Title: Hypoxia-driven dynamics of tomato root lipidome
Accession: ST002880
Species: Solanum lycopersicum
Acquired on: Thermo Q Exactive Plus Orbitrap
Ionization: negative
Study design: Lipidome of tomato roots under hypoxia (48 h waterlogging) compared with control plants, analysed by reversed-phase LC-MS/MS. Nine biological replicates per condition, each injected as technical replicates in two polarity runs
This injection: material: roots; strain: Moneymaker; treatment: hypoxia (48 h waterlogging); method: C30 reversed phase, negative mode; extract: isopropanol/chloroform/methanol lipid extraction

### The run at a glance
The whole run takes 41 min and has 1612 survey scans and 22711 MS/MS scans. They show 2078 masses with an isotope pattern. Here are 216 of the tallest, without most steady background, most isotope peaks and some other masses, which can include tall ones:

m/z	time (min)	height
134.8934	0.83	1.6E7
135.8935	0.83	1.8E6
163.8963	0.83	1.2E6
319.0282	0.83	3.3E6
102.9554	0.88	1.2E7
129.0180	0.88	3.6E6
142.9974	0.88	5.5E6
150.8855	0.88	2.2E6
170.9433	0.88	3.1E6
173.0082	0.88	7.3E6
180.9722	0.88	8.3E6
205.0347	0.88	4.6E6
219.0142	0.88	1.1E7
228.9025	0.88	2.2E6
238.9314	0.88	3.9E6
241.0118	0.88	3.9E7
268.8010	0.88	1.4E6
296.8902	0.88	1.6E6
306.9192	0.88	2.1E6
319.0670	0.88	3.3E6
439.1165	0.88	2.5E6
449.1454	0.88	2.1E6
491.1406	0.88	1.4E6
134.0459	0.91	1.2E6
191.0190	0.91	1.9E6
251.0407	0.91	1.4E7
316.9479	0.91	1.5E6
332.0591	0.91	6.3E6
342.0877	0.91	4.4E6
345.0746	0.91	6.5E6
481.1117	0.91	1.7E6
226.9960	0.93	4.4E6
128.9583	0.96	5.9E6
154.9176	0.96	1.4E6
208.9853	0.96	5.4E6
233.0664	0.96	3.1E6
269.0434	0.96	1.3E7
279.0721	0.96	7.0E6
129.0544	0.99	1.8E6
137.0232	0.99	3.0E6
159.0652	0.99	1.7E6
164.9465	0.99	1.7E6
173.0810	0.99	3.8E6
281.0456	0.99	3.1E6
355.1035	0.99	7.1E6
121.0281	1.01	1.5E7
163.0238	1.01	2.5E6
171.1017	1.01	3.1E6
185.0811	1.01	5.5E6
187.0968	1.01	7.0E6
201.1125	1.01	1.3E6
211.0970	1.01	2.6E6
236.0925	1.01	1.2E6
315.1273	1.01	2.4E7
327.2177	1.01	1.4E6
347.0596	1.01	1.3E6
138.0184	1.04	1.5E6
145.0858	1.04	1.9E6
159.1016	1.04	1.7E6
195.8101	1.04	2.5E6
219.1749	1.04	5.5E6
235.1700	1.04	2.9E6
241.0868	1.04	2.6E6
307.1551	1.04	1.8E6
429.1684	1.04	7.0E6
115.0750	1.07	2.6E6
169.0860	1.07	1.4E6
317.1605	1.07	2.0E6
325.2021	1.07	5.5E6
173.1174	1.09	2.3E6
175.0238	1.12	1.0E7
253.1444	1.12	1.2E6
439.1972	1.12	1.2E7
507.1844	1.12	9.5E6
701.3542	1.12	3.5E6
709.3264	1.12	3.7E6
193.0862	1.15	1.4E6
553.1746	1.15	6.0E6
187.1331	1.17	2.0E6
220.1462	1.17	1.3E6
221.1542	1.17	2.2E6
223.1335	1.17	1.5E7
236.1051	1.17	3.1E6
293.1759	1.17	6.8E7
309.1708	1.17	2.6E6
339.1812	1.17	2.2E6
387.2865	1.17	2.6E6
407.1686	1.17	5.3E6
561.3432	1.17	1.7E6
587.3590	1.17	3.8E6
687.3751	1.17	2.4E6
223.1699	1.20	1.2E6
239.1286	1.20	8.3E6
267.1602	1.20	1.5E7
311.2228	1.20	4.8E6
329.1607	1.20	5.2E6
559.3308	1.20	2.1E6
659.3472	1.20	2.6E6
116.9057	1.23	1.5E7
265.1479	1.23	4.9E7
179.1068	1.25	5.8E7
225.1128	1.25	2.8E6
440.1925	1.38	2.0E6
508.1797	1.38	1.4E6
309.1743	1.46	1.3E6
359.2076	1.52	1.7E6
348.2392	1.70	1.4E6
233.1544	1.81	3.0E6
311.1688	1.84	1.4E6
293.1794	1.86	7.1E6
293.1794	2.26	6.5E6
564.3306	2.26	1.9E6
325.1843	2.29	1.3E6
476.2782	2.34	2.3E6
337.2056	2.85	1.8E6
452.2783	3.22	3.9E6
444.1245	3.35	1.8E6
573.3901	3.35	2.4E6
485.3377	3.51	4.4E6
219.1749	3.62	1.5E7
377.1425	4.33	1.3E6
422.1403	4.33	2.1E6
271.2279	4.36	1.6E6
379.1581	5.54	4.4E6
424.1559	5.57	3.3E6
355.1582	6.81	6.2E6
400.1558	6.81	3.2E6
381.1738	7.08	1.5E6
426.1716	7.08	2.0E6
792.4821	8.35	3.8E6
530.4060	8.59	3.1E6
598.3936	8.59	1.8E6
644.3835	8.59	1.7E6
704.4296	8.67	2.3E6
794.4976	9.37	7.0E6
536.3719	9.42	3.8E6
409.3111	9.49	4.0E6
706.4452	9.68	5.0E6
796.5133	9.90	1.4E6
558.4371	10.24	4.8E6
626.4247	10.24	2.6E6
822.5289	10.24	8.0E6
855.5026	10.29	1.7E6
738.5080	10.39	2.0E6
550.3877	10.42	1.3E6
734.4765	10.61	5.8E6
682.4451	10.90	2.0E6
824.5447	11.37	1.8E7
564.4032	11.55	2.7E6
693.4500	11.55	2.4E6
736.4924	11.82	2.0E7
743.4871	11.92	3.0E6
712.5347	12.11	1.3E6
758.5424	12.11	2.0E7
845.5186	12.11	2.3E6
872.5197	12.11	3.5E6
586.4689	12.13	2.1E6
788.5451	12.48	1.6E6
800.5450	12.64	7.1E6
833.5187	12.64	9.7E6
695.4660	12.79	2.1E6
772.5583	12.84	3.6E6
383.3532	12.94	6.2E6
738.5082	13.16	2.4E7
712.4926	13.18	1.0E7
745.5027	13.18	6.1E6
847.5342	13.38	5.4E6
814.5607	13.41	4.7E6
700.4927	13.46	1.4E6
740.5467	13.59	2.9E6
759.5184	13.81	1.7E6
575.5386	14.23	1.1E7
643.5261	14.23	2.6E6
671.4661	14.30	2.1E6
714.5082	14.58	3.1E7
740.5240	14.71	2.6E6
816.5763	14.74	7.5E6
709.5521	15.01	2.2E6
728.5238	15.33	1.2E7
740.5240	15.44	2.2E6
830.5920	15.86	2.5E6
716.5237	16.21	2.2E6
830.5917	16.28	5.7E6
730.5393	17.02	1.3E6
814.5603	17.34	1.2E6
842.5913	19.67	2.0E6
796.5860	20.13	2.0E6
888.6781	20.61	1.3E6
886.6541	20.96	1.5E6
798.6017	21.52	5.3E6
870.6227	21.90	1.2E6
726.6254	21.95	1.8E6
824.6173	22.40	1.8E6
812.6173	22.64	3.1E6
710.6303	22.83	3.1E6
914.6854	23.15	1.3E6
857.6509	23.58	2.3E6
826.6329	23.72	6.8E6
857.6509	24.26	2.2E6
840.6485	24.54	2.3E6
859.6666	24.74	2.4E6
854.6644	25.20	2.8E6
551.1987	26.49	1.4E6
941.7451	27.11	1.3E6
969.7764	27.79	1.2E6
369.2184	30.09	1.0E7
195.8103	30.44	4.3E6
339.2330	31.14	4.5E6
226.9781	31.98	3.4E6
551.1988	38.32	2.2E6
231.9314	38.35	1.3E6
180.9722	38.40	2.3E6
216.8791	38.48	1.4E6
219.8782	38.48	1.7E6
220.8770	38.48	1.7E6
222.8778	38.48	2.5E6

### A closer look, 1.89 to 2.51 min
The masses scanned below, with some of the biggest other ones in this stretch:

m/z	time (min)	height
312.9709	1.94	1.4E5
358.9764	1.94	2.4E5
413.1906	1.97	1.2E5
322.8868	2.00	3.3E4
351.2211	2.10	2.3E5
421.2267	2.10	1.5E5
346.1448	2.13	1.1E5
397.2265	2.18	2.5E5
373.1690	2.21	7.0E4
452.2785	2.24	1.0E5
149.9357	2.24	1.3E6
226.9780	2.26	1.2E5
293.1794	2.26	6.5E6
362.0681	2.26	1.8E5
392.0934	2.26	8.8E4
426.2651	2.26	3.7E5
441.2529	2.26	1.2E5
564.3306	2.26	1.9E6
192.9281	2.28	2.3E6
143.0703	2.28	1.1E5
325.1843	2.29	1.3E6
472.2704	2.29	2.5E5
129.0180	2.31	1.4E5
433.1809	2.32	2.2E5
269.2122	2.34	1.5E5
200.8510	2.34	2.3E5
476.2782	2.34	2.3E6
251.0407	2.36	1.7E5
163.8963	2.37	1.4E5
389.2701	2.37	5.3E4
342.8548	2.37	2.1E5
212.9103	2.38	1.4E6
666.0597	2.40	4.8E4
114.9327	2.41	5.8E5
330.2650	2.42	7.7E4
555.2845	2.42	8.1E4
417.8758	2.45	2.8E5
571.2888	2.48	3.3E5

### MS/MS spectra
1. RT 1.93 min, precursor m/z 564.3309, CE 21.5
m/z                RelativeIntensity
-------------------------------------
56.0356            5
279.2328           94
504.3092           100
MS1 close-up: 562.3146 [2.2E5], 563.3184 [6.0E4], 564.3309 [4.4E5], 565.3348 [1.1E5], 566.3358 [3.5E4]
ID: lysophosphatidylcholine; LPC 18:2; C26H50NO7P; [M+HCOO]-.
Peak assignments:
- 279.2328: C18H31O2-
- 504.3092: C25H47NO7P- (C2H4O2 lost)

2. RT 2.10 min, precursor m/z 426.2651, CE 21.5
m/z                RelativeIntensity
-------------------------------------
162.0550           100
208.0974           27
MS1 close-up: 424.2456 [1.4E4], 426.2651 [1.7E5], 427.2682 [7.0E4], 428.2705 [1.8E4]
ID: Likely formula C26H37NO4 ([M-H]-, ion C26H36NO4-). Confidence 0.96.
Peak assignments:
- 162.0550: C9H8NO2-
- 208.0974: C11H14NO3-

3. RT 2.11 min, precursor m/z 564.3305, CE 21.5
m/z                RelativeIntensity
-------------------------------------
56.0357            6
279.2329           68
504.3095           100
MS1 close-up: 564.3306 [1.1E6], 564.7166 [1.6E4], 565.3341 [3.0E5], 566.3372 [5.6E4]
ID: [M+HCOO]- of LPC 18:2, C26H50NO7P (rule-based lipid annotation). The chain is known only by its carbons and double bonds.
Peak assignments:
- 279.2329: C18H31O2-
- 504.3095: C25H47NO7P- (C2H4O2 lost)

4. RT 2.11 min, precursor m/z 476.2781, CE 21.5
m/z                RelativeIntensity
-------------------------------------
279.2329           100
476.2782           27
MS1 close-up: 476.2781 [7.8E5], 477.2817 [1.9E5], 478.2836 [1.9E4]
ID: Likely formula C23H44NO7P ([M-H]-, ion C23H43NO7P-). Confidence 1.00. Class: Glycerophospholipids.
Peak assignments:
- 279.2329: C18H31O2-
- 476.2782: C23H43NO7P- (precursor)

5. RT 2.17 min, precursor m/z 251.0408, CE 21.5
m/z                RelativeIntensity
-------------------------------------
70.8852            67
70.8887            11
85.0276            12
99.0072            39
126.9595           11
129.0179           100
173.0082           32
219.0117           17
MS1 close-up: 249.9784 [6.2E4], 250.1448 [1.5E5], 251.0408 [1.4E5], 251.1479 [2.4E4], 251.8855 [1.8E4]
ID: The ion is C8H11O9-.

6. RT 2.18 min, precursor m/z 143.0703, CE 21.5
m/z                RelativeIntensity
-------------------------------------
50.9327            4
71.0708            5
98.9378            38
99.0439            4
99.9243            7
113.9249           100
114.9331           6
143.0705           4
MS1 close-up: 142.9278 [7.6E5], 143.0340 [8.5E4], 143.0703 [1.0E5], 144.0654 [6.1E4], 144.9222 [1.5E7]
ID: Likely inorganic or metal-containing ion. Confidence 0.80. The spectrum may be mixed.

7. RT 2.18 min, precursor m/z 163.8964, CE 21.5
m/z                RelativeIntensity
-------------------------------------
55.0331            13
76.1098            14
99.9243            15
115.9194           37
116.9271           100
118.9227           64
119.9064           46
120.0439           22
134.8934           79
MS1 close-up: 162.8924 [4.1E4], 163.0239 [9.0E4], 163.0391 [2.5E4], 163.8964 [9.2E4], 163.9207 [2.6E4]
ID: Likely inorganic or metal-containing ion. Confidence 0.80.

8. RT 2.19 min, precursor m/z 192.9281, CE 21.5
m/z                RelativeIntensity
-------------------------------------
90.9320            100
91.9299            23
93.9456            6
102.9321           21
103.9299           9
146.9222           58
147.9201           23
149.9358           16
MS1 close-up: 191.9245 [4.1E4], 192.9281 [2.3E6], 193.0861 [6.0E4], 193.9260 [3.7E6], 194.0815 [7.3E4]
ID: Likely inorganic or metal-containing ion. Confidence 0.80.

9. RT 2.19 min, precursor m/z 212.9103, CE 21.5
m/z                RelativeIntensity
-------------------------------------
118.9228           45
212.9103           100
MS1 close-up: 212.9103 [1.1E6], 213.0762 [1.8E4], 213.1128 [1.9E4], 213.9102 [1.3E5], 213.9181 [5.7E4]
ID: Likely inorganic or metal-containing ion. Confidence 0.80.

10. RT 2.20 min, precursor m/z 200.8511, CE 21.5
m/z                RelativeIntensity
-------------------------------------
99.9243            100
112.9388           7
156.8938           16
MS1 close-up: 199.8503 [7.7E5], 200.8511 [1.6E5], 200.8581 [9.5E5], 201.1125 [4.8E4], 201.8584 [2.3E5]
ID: Likely inorganic or metal-containing ion. A better scan would help confirm this. Confidence 0.78. The spectrum may be mixed.

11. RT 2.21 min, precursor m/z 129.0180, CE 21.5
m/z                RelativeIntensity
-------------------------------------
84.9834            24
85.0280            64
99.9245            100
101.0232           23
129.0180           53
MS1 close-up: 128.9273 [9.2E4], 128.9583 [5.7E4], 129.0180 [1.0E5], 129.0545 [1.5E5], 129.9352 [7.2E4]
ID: Likely inorganic or metal-containing ion. Confidence 0.80. The spectrum may be mixed.

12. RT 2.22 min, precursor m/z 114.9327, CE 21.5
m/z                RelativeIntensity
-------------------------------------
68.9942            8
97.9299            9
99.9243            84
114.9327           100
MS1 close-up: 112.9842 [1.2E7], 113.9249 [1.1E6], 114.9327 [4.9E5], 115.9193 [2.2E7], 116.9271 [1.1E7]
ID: Likely inorganic or metal-containing ion. A better scan would help confirm this. Confidence 0.78.

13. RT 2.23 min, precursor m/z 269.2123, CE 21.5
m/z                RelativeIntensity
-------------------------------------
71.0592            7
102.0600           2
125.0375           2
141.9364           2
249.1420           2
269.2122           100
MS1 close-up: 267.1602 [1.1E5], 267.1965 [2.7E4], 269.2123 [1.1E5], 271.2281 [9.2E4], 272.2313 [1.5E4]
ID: Ion formula probably C16H29O3-. A better scan would help confirm this.

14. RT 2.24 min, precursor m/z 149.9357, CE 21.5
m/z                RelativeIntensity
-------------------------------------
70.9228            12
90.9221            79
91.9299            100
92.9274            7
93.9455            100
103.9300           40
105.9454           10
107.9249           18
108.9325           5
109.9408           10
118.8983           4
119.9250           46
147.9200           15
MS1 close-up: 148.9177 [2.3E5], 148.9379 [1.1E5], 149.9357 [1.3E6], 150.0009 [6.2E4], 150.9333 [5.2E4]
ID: Likely inorganic or metal-containing ion. Confidence 0.80.

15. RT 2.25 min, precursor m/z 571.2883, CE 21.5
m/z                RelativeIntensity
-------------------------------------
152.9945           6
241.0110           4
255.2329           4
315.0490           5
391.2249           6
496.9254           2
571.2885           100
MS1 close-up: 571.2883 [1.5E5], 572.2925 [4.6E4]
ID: lysophosphatidylinositol; LPI 16:0; C25H49O12P; [M-H]-.
Peak assignments:
- 241.0110: C6H10O8P-
- 255.2329: C16H31O2-
- 315.0490: C9H16O10P-
- 391.2249: C19H36O6P-
- 571.2885: C25H48O12P- (precursor)

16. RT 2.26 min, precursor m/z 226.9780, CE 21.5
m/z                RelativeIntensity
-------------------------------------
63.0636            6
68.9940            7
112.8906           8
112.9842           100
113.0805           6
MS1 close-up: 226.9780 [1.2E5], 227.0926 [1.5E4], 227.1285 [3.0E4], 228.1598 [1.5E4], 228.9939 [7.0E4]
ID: Likely inorganic or metal-containing ion. Confidence 0.65.

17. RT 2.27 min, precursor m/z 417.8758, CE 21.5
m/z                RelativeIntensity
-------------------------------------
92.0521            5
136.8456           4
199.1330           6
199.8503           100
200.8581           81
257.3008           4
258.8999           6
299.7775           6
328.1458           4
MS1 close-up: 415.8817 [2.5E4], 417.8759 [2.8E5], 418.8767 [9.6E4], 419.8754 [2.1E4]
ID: Likely inorganic or metal-containing ion. Confidence 0.80.

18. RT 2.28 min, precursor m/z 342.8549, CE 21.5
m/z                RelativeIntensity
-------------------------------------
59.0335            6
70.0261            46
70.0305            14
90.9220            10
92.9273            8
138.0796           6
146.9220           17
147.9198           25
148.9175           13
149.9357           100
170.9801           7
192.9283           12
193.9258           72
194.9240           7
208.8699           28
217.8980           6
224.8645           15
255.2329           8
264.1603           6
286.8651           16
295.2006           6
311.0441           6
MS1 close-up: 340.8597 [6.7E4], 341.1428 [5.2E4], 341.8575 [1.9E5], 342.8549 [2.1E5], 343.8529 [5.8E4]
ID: Likely inorganic or metal-containing ion. Confidence 0.80.

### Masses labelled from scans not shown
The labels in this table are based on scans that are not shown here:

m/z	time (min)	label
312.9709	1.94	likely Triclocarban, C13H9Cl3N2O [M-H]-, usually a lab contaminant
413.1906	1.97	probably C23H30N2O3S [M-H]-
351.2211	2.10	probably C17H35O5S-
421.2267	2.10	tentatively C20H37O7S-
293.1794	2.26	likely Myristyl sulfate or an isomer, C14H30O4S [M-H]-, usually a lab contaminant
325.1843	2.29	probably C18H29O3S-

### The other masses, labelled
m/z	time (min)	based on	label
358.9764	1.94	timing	probably [M+HCOO]- of the molecule that gives 312.9709 (likely Triclocarban), usually a lab contaminant
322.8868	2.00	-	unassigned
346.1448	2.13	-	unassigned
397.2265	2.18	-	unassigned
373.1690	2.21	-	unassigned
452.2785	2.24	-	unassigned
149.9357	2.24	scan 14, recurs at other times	probably an inorganic or metal-containing ion (perhaps background, or a peak's tail)
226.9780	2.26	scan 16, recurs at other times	probably an inorganic or metal-containing ion (perhaps background, or a peak's tail)
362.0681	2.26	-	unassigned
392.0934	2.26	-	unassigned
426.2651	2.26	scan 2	probably C26H37NO4 [M-H]-
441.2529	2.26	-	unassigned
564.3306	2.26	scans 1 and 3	LPC 18:2, C26H50NO7P [M+HCOO]-
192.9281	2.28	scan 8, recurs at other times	probably an inorganic or metal-containing ion (perhaps background, or a peak's tail)
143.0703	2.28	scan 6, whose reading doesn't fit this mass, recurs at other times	unassigned (perhaps background, or a peak's tail)
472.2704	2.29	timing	probably [M+HCOO]- of the molecule that gives 426.2651 (C26H37NO4)
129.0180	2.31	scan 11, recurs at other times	probably an inorganic or metal-containing ion (perhaps background, or a peak's tail)
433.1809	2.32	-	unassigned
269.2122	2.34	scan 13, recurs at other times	tentatively C16H29O3- (perhaps background, or a peak's tail)
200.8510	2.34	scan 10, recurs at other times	probably an inorganic or metal-containing ion (perhaps background, or a peak's tail)
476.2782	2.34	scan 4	probably C23H44NO7P [M-H]-
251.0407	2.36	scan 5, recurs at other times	probably C8H11O9- (perhaps background, or a peak's tail)
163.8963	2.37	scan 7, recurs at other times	probably an inorganic or metal-containing ion (perhaps background, or a peak's tail)
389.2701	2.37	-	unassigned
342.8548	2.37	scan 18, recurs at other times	probably an inorganic or metal-containing ion (perhaps background, or a peak's tail)
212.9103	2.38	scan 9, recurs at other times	probably an inorganic or metal-containing ion (perhaps background, or a peak's tail)
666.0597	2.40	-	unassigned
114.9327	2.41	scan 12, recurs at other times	probably an inorganic or metal-containing ion (perhaps background, or a peak's tail)
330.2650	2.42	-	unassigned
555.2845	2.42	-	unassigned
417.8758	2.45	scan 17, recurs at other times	probably an inorganic or metal-containing ion (perhaps background, or a peak's tail)
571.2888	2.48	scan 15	LPI 16:0, C25H49O12P [M-H]-

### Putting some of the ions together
- At 1.94 min, 2 masses probably come from one molecule, likely Triclocarban (C13H9Cl3N2O), usually a lab contaminant: 312.9709 [M-H]- and 358.9764 [M+HCOO]-.
- At 2.26 min, 2 masses probably come from one molecule, C26H37NO4: 426.2651 [M-H]- and 472.2704 [M+HCOO]-.